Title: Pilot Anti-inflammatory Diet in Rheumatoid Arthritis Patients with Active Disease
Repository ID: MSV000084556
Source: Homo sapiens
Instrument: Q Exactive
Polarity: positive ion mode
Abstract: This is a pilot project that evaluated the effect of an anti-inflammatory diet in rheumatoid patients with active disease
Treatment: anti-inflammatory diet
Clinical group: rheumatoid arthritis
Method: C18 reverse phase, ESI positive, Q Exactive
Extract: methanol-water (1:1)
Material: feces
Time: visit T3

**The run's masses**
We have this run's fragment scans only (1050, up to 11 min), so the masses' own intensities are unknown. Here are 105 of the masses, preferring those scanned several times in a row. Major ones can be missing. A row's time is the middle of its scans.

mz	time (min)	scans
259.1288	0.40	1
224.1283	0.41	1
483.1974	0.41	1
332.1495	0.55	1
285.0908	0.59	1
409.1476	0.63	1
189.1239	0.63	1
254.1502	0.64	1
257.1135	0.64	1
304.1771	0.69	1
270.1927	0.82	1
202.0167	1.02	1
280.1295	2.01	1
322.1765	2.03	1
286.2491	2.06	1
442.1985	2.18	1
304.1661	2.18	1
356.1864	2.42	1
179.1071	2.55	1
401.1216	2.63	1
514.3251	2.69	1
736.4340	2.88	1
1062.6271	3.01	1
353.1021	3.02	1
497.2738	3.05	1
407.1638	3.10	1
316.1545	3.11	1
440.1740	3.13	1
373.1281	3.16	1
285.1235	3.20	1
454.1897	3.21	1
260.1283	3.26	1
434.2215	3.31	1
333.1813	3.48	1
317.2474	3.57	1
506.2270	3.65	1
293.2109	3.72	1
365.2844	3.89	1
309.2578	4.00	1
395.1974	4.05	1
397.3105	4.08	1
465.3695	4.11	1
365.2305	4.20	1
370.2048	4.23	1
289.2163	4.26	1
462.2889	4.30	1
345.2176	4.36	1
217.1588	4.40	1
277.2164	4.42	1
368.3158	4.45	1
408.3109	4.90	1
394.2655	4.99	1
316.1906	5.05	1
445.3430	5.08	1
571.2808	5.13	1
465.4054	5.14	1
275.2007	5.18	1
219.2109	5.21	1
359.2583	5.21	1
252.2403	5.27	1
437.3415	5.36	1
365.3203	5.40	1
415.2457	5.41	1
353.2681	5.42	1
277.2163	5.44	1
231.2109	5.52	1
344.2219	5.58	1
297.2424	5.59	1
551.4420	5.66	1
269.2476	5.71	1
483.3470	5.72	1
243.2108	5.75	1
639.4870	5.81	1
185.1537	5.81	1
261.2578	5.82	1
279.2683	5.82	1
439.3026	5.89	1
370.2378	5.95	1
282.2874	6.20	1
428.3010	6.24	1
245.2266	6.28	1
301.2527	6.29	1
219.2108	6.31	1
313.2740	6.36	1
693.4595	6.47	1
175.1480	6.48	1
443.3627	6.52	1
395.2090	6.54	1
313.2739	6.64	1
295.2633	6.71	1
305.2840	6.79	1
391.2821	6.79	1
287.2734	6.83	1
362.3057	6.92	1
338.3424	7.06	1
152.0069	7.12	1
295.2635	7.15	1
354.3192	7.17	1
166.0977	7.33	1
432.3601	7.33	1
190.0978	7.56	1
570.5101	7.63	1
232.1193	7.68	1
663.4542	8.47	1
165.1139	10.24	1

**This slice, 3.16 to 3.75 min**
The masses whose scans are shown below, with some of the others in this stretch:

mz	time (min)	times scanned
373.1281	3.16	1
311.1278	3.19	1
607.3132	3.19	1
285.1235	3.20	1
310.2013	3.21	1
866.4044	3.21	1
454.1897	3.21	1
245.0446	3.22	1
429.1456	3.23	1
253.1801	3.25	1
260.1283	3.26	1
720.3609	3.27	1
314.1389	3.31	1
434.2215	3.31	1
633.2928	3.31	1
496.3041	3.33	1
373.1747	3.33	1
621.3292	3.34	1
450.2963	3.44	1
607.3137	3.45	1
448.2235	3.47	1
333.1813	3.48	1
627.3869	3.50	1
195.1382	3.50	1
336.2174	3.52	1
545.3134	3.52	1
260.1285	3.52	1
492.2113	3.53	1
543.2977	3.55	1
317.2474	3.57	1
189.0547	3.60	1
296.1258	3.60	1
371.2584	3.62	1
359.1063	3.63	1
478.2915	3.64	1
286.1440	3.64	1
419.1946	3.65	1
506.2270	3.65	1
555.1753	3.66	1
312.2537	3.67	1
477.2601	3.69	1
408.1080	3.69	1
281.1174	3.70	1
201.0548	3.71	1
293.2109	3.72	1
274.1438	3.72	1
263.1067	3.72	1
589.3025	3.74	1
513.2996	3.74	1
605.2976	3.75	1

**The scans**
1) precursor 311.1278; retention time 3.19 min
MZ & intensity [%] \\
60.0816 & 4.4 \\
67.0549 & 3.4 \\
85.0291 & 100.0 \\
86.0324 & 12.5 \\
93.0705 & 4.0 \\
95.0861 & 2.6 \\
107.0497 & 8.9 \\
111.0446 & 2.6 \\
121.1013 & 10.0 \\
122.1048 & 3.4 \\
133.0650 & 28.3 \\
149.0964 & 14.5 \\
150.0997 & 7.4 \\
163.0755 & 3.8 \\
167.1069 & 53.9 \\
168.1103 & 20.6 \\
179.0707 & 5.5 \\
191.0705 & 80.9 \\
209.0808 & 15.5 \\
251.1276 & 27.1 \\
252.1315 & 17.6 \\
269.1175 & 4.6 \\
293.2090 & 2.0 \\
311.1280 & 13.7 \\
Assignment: Best ion formula, uncertain: C19H19O4+. Confidence 0.56.
Fragment ions: 85.0291 = C4H5O2+ | 107.0497 = C7H7O+ | 121.1013 = C9H13+ | 133.0650 = C9H9O+ | 149.0964 = C10H13O+ | 179.0707 = C10H11O3+ | 191.0705 = C11H11O3+ | 209.0808 = C11H13O4+ | 269.1175 = C17H17O3+ (C2H2O lost) | 311.1280 = C19H19O4+ (precursor)

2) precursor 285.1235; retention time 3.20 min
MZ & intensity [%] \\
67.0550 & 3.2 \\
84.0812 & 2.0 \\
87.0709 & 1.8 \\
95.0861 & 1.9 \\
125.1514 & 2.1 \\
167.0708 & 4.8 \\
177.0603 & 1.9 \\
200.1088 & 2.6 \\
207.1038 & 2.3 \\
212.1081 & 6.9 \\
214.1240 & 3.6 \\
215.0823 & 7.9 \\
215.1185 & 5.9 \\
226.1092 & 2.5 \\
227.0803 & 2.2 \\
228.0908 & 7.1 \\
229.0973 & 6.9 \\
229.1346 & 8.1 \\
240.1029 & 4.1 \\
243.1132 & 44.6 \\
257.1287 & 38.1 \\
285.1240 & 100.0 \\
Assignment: The ion is C16H17N2O3+. Confidence 0.99.
Fragment ions: 67.0550 = C5H7+ | 84.0812 = C5H10N+ | 95.0861 = C7H11+ | 167.0708 = C9H11O3+ | 212.1081 = C14H14NO+ (C2H3NO2 lost) | 214.1240 = C14H16NO+ (C2HNO2 lost) | 215.0823 = C12H11N2O2+ (C4H6O lost) | 215.1185 = C13H15N2O+ (C3H2O2 lost) | 228.0908 = C13H12N2O2+• | 229.0973 = C13H13N2O2+ (C3H4O lost) | 229.1346 = C14H17N2O+ (C2O2 lost) | 240.1029 = C15H14NO2+ (CH3NO lost) | 243.1132 = C14H15N2O2+ (C2H2O lost) | 257.1287 = C15H17N2O2+ (CO lost) | 285.1240 = C16H17N2O3+ (precursor)
Ranked candidates for C16H16N2O3 [M+H]+: CCCc1cc(=O)[nH]c2c1C(=O)C1=C(NC=CC1C)C2=O: 6% | CCC1=C(C)C(=O)n2c1cc1c(C)c(C=O)c(C)n1c2=O: 4% | something else: 90%

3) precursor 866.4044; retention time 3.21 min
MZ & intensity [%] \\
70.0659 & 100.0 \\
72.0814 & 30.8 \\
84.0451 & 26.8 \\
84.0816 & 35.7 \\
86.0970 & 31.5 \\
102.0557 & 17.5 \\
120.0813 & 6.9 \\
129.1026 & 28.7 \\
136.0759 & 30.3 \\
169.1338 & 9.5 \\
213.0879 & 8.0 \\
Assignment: By mass alone: 169.1338 C9H17N2O+, 136.0759 C8H10NO+, 129.1026 C6H13N2O+, 120.0813 C8H10N+, 102.0557 C4H8NO2+, 86.0970 C5H12N+, 84.0816 C5H10N+, 84.0451 C4H6NO+, 72.0814 C4H10N+, 70.0659 C4H8N+. Commonly read as 136.0759 (tyrosine immonium), 86.0970 (leucine or isoleucine immonium), 84.0816 (lysine or pipecolate immonium), though other structures fit. Formula: undetermined. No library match.

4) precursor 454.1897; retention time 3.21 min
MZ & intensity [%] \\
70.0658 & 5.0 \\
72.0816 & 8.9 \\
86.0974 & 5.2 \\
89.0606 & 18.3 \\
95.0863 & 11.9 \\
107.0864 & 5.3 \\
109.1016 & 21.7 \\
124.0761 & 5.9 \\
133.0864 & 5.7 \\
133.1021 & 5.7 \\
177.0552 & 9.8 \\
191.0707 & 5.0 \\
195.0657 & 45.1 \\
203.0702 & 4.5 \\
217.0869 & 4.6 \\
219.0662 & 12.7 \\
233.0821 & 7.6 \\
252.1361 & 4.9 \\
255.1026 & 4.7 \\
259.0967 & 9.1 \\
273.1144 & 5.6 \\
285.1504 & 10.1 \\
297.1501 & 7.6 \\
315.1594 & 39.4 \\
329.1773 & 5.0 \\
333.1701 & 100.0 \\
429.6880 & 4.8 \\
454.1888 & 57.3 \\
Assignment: Ranked ion formulas (unconfirmed): C22H32NO7S+, score 0.78. Assuming C22H32NO7S+: fragment formulas: 333.1701 C19H25O5+, 315.1594 C19H23O4+, 297.1501 C19H21O3+, 285.1504 C18H21O3+, 259.0967 C15H15O4+, 255.1026 C16H15O3+, 233.0821 C13H13O4+, 219.0662 C12H11O4+, 217.0869 C13H13O3+, 203.0702 C12H11O3+, 195.0657 C10H11O4+, 191.0707 C11H11O3+, 177.0552 C10H9O3+, 133.1021 C10H13+, 133.0864 C6H13O3+, 124.0761 C7H10NO+, 109.1016 C8H13+, 107.0864 C8H11+, 95.0863 C7H11+, 89.0606 C4H9O2+, 86.0974 C5H12N+, 72.0816 C4H10N+, 70.0658 C4H8N+. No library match.

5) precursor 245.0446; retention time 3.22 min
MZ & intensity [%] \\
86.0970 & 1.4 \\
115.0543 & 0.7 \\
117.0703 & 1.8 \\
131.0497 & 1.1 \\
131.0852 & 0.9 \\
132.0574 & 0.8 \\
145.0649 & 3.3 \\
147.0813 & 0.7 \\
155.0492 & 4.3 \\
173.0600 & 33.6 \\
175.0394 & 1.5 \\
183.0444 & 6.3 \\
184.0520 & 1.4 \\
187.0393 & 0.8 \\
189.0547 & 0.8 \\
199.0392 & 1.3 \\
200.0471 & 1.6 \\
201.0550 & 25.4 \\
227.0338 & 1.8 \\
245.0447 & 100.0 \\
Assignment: [M+H]+ of C13H8O5; a weak lead is Urolithin C, O=c1oc2cc(O)ccc2c2cc(O)c(O)cc12 or something close to it. Confidence 0.65.
Fragment ions: 145.0649 = C10H9O+ (C3O4 lost) | 155.0492 = C11H7O+ (C2H2O4 lost) | 173.0600 = C11H9O2+ (C2O3 lost) | 175.0394 = C10H7O3+ (C3H2O2 lost) | 183.0444 = C12H7O2+ (CH2O3 lost) | 201.0550 = C12H9O3+ (CO2 lost) | 227.0338 = C13H7O4+ (H2O lost) | 245.0447 = C13H9O5+ (precursor)
Ranked candidates for C13H8O5 [M+H]+: Urolithin C, O=c1oc2cc(O)ccc2c2cc(O)c(O)cc12: 25% | urolithin M7, O=c1oc2cc(O)ccc2c2c(O)cc(O)cc12: 22% | 1,3,8-trihydroxybenzo[c]chromen-6-one, O=c1oc2cc(O)cc(O)c2c2ccc(O)cc12: 14% | something else: 39%

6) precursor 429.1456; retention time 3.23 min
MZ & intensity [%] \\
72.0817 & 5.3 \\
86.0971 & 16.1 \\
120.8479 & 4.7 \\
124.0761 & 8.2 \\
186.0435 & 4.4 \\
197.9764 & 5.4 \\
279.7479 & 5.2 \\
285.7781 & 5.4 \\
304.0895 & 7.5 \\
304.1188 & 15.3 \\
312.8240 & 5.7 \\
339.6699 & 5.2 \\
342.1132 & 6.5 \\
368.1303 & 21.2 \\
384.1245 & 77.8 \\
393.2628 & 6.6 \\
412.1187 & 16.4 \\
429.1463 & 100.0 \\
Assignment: Best ion formula, uncertain: C20H26N2NaO5S+. This ion alone may not settle the call. Confidence 0.61.
Fragment ions: 72.0817 = C4H10N+ | 86.0971 = C5H12N+ | 124.0761 = C7H10NO+ | 186.0435 = C4H12NO5S+ | 342.1132 = C17H21NNaO3S+ (C3H5NO2 lost) | 368.1303 = C19H23NNaO3S+ (CH3NO2 lost) | 384.1245 = C19H23NNaO4S+ (CH3NO lost) | 412.1187 = C20H23NNaO5S+ (NH3 lost) | 429.1463 = C20H26N2NaO5S+ (precursor)

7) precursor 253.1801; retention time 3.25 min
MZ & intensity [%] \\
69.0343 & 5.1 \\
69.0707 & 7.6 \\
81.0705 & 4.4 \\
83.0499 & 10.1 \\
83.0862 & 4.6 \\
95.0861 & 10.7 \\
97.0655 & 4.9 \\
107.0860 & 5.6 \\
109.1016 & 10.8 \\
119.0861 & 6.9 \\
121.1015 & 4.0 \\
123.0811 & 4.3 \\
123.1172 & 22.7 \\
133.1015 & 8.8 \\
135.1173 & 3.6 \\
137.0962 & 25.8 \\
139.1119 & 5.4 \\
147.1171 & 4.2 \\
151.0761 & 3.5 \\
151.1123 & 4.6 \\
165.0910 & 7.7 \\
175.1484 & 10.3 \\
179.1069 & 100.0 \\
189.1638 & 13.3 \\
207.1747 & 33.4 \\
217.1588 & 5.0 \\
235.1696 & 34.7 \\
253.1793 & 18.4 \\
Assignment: C15H25O3+; most likely C15H24O3 as [M+H]+. No structure assigned. Confidence 0.95.
Fragment ions: 69.0343 = C4H5O+ | 69.0707 = C5H9+ | 81.0705 = C6H9+ | 83.0499 = C5H7O+ | 83.0862 = C6H11+ | 95.0861 = C7H11+ | 97.0655 = C6H9O+ | 107.0860 = C8H11+ | 109.1016 = C8H13+ | 119.0861 = C9H11+ | 121.1015 = C9H13+ | 123.0811 = C8H11O+ | 123.1172 = C9H15+ | 133.1015 = C10H13+ | 137.0962 = C9H13O+ | 139.1119 = C9H15O+ | 147.1171 = C11H15+ | 151.1123 = C10H15O+ | 165.0910 = C10H13O2+ (C5H12O lost) | 175.1484 = C13H19+ (C2H6O3 lost) | 179.1069 = C11H15O2+ (C4H10O lost) | 189.1638 = C14H21+ (CH2O2 + H2O lost) | 207.1747 = C14H23O+ (CH2O2 lost) | 217.1588 = C15H21O+ (2 H2O lost) | 235.1696 = C15H23O2+ (H2O lost) | 253.1793 = C15H25O3+ (precursor)

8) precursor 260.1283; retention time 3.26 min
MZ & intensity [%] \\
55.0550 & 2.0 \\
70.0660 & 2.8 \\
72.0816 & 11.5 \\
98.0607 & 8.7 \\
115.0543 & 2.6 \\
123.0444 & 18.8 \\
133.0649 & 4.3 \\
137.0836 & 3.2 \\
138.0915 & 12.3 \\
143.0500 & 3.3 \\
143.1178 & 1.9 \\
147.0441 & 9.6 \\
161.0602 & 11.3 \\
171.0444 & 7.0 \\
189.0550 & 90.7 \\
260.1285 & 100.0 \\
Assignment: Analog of Piperyline (O=C(C=CC=Cc1ccc2c(c1)OCO2)N1CCCC1); mass difference -12.0000, -C. Likely C15H17NO3, observed as [M+H]+. Treat the relationship as a lead only.
Fragment ions: 98.0607 = C5H8NO+ | 115.0543 = C9H7+ | 123.0444 = C7H7O2+ | 133.0649 = C9H9O+ | 143.0500 = C10H7O+ | 147.0441 = C9H7O2+ | 161.0602 = C10H9O2+ (C5H9NO lost) | 171.0444 = C11H7O2+ (C4H11NO lost) | 189.0550 = C11H9O3+ (C4H9N lost) | 260.1285 = C15H18NO3+ (precursor)

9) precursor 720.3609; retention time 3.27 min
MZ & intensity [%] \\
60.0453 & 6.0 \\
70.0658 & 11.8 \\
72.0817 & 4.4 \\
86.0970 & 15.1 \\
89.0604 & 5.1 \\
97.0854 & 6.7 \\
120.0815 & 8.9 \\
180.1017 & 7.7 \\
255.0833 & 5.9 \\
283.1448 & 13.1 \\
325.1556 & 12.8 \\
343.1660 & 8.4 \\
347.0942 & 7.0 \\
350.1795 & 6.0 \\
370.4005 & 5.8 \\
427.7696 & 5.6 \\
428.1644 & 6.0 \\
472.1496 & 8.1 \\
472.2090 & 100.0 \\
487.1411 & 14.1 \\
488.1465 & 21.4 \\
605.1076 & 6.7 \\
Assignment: By mass alone: 120.0815 C8H10N+, 89.0604 C4H9O2+, 86.0970 C5H12N+, 70.0658 C4H8N+, 60.0453 C2H6NO+. Commonly read as 86.0970 (leucine or isoleucine immonium), though other structures fit. Formula: undetermined. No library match.

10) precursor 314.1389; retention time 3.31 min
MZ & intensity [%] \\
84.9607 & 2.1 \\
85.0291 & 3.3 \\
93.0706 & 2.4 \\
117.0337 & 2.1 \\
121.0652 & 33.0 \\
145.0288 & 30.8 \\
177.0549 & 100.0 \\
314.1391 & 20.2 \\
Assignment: The ion is C18H20NO4+. Confidence 1.00. Likely class: Phenols.
Fragment ions: 121.0652 = C8H9O+ | 145.0288 = C9H5O2+ | 177.0549 = C10H9O3+ | 314.1391 = C18H20NO4+ (precursor)

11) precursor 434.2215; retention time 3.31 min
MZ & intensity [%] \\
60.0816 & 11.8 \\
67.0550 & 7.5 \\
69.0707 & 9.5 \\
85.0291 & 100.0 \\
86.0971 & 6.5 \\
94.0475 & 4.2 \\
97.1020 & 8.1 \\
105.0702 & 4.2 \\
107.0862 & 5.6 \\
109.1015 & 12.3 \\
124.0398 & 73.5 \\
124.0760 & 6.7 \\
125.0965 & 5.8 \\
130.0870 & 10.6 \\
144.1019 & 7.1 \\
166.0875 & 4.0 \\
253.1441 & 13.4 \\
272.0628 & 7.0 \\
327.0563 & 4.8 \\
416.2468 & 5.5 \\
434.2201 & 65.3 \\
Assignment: By mass alone: 130.0870 C6H12NO2+, 125.0965 C8H13O+, 124.0760 C7H10NO+, 124.0398 C6H6NO2+, 109.1015 C8H13+, 107.0862 C8H11+, 97.1020 C7H13+, 86.0971 C5H12N+, 85.0291 C4H5O2+, 69.0707 C5H9+, 67.0550 C5H7+, 60.0816 C3H10N+. Commonly read as 85.0291 (the acylcarnitine marker), though other structures fit. Formula: undetermined. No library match.

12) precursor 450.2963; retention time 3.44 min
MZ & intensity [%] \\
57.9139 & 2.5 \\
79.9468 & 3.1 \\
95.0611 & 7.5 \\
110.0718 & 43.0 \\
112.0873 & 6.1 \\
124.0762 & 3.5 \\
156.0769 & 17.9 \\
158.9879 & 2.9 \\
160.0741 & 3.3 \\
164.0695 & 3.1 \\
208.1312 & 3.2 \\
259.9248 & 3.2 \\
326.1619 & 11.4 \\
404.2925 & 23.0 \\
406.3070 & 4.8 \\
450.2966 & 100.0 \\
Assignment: C24H40N3O5+; most likely C24H39N3O5 as [M+H]+. No structure assigned. This scan alone may not settle the call. Confidence 0.71.
Fragment ions: 95.0611 = C5H7N2+ | 110.0718 = C5H8N3+ | 112.0873 = C5H10N3+ | 124.0762 = C7H10NO+ | 156.0769 = C6H10N3O2+ | 404.2925 = C23H38N3O3+ (CH2O2 lost) | 406.3070 = C23H40N3O3+ (CO2 lost) | 450.2966 = C24H40N3O5+ (precursor)

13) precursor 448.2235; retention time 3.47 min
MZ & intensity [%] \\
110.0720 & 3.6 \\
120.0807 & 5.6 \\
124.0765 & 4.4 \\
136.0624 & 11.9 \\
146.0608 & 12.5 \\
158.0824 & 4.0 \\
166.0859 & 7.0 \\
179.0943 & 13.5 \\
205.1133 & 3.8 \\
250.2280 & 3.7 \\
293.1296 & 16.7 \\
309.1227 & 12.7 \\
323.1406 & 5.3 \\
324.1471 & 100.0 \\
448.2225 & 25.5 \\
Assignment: By mass alone: 136.0624 C5H6N5+, 120.0807 C8H10N+. Formula: undetermined. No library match.

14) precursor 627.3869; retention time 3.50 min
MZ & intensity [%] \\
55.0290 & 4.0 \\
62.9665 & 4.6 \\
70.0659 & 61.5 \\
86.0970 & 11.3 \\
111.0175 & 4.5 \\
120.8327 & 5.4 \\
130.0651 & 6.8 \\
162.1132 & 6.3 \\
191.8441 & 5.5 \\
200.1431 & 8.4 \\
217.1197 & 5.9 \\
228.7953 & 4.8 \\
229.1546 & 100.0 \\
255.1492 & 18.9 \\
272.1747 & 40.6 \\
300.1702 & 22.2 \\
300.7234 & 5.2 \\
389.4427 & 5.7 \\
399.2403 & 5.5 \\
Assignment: C33H51N6O6+; most likely C33H50N6O6 as [M+H]+. No structure assigned. Confidence 0.96. Likely class: Polypeptides.
Fragment ions: 55.0290 = C2H3N2+ | 70.0659 = C4H8N+ | 86.0970 = C5H12N+ | 130.0651 = C9H8N+ | 162.1132 = C7H16NO3+ | 200.1431 = C14H18N+ | 229.1546 = C11H21N2O3+ | 255.1492 = C16H19N2O+ | 399.2403 = C22H31N4O3+

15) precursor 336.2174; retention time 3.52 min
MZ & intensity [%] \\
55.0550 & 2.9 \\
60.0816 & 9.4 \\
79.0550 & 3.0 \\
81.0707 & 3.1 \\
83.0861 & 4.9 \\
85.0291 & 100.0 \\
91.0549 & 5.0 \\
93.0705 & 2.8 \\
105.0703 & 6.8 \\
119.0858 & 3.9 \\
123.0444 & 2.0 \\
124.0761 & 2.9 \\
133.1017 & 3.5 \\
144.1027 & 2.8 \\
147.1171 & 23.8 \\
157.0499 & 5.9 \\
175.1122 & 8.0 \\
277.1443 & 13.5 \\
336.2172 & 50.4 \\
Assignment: The ion is C19H30NO4+. Confidence 1.00. Likely class: Fatty Acyls.
Fragment ions: 60.0816 = C3H10N+ | 83.0861 = C6H11+ | 85.0291 = C4H5O2+ | 91.0549 = C7H7+ | 105.0703 = C8H9+ | 147.1171 = C11H15+ | 157.0499 = C7H9O4+ | 175.1122 = C12H15O+ | 277.1443 = C16H21O4+ (C3H9N lost) | 336.2172 = C19H30NO4+ (precursor)

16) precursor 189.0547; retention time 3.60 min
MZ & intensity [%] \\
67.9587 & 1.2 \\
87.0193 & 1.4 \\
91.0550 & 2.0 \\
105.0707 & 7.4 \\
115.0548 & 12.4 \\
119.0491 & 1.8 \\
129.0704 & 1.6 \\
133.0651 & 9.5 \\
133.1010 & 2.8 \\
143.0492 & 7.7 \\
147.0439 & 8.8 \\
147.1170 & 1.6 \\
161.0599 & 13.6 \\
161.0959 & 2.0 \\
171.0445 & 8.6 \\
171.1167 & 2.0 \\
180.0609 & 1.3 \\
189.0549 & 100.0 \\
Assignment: The ion is C11H9O3+. Confidence 1.00.
Fragment ions: 91.0550 = C7H7+ (C4H2O3 lost) | 105.0707 = C8H9+ (C3O3 lost) | 115.0548 = C9H7+ (C2H2O3 lost) | 119.0491 = C8H7O+ (C3H2O2 lost) | 133.0651 = C9H9O+ (C2O2 lost) | 143.0492 = C10H7O+ (CH2O2 lost) | 147.0439 = C9H7O2+ (C2H2O lost) | 161.0599 = C10H9O2+ (CO lost) | 171.0445 = C11H7O2+ (H2O lost) | 189.0549 = C11H9O3+ (precursor)

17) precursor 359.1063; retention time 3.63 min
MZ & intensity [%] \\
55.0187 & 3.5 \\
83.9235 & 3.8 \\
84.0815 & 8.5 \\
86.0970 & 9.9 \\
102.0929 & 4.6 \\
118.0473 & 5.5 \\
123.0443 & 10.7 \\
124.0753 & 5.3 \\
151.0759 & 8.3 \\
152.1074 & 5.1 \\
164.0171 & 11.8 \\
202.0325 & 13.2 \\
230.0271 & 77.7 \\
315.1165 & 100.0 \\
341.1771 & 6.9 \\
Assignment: Mass differences fit CO2 to 315.1165. Ranked ion formulas (unconfirmed): C18H19N2O4S+, score 0.71; C12H20N2NaO9+, score 0.29. Top candidate: [M+H]+ of C18H18N2O4S. Assuming C18H19N2O4S+: peaks explained: 315.1165 C17H19N2O2S+, 230.0271 C12H8NO2S+, 202.0325 C11H8NOS+, 164.0171 C8H6NOS+, 152.1074 C9H14NO+, 151.0759 C9H11O2+, 124.0753 C7H10NO+, 123.0443 C7H7O2+, 86.0970 C5H12N+, 84.0815 C5H10N+. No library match.

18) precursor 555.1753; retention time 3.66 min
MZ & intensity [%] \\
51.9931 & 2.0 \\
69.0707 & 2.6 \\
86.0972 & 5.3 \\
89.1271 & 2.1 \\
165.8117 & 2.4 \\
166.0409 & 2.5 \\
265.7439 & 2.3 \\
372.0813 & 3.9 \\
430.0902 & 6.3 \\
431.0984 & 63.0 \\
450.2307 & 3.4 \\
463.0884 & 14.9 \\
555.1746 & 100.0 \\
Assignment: Formula only (level 4): C24H23FN8O7, [M+H]+.
Fragment ions: 69.0707 = C5H9+ | 86.0972 = C5H12N+ | 430.0902 = C17H13FN7O6+ | 463.0884 = C20H13N7O7+• | 555.1746 = C24H24FN8O7+ (precursor)

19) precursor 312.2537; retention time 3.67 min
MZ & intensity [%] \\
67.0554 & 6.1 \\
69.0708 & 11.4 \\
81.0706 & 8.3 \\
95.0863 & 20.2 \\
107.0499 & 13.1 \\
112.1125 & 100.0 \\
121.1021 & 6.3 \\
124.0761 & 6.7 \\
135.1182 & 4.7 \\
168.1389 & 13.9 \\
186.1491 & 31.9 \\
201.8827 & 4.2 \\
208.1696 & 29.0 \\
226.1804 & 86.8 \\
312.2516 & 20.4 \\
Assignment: The ion is C18H34NO3+. Confidence 0.98.
Fragment ions: 67.0554 = C5H7+ | 69.0708 = C5H9+ | 81.0706 = C6H9+ | 95.0863 = C7H11+ | 107.0499 = C7H7O+ | 112.1125 = C7H14N+ | 121.1021 = C9H13+ | 124.0761 = C7H10NO+ | 135.1182 = C10H15+ | 168.1389 = C10H18NO+ | 186.1491 = C10H20NO2+ | 208.1696 = C13H22NO+ | 226.1804 = C13H24NO2+ (C5H10O lost) | 312.2516 = C18H34NO3+ (precursor)

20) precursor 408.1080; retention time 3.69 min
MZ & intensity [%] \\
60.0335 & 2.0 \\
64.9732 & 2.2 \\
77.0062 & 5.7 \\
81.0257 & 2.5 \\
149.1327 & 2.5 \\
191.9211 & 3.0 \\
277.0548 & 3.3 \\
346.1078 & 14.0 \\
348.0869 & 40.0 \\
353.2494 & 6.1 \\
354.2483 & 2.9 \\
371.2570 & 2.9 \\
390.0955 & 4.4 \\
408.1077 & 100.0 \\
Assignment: Mass differences fit C2H4O2 to 348.0869. By mass alone: 149.1327 C11H17+. Ranked ion formulas (unconfirmed): C20H20F2NO4S+, score 0.25. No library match.

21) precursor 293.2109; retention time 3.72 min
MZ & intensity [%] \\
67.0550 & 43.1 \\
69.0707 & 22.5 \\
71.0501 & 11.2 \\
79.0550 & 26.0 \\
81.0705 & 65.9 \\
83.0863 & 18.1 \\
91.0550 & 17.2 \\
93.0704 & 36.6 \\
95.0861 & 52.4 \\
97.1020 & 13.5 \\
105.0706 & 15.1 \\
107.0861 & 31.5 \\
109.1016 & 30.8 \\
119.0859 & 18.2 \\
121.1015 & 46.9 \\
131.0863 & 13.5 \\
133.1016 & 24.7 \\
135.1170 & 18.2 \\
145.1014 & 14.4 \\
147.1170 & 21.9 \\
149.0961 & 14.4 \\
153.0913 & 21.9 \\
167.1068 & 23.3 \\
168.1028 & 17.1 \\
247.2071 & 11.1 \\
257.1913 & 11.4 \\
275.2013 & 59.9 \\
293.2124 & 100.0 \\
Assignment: The ion is C18H29O3+. Confidence 1.00. Likely class: Fatty Acyls.
Fragment ions: 67.0550 = C5H7+ | 69.0707 = C5H9+ | 71.0501 = C4H7O+ | 79.0550 = C6H7+ | 81.0705 = C6H9+ | 83.0863 = C6H11+ | 91.0550 = C7H7+ | 93.0704 = C7H9+ | 95.0861 = C7H11+ | 97.1020 = C7H13+ | 105.0706 = C8H9+ | 107.0861 = C8H11+ | 109.1016 = C8H13+ | 119.0859 = C9H11+ | 121.1015 = C9H13+ | 131.0863 = C10H11+ | 133.1016 = C10H13+ | 135.1170 = C10H15+ | 145.1014 = C11H13+ | 147.1170 = C11H15+ | 149.0961 = C10H13O+ | 153.0913 = C9H13O2+ | 167.1068 = C10H15O2+ | 247.2071 = C17H27O+ (CH2O2 lost) | 257.1913 = C18H25O+ (2 H2O lost) | 275.2013 = C18H27O2+ (H2O lost) | 293.2124 = C18H29O3+ (precursor)

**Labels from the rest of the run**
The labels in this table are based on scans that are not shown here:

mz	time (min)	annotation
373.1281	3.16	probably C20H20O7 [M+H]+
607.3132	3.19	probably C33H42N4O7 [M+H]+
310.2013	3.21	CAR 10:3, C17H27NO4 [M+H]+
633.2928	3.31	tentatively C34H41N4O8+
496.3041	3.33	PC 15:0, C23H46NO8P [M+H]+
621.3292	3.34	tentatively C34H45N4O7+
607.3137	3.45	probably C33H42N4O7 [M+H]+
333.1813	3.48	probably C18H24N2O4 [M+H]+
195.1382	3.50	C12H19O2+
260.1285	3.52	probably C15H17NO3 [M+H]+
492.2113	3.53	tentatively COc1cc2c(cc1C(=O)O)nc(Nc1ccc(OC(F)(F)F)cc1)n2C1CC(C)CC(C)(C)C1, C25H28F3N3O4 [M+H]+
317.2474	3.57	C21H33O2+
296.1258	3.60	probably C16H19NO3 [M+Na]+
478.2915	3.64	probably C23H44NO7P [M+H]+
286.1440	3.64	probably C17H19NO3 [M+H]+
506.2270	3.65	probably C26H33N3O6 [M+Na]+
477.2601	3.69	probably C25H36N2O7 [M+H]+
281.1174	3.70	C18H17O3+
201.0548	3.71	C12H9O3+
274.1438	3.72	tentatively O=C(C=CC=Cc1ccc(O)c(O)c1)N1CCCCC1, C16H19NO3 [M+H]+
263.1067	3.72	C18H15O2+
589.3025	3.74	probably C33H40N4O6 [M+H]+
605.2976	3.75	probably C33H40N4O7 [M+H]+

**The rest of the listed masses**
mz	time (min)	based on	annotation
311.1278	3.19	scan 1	tentatively C19H19O4+
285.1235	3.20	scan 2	C16H17N2O3+
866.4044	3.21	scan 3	unknown
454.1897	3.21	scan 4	unknown
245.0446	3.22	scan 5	tentatively Urolithin C or an isomer, C13H8O5 [M+H]+
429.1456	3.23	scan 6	tentatively C20H26N2NaO5S+
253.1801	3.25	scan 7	probably C15H24O3 [M+H]+
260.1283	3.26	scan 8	probably C15H17NO3 [M+H]+
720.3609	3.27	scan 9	unknown
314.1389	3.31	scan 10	C18H20NO4+
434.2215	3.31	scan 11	unknown
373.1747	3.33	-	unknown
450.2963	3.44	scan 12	probably C24H39N3O5 [M+H]+
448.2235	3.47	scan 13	unknown
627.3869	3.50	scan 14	probably C33H50N6O6 [M+H]+
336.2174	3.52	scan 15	C19H30NO4+
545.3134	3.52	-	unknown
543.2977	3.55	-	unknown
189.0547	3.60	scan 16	C11H9O3+
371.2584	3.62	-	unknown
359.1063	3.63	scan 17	unknown
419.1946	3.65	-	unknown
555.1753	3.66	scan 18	probably C24H23FN8O7 [M+H]+
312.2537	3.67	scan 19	C18H34NO3+
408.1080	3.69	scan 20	unknown
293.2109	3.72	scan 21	C18H29O3+
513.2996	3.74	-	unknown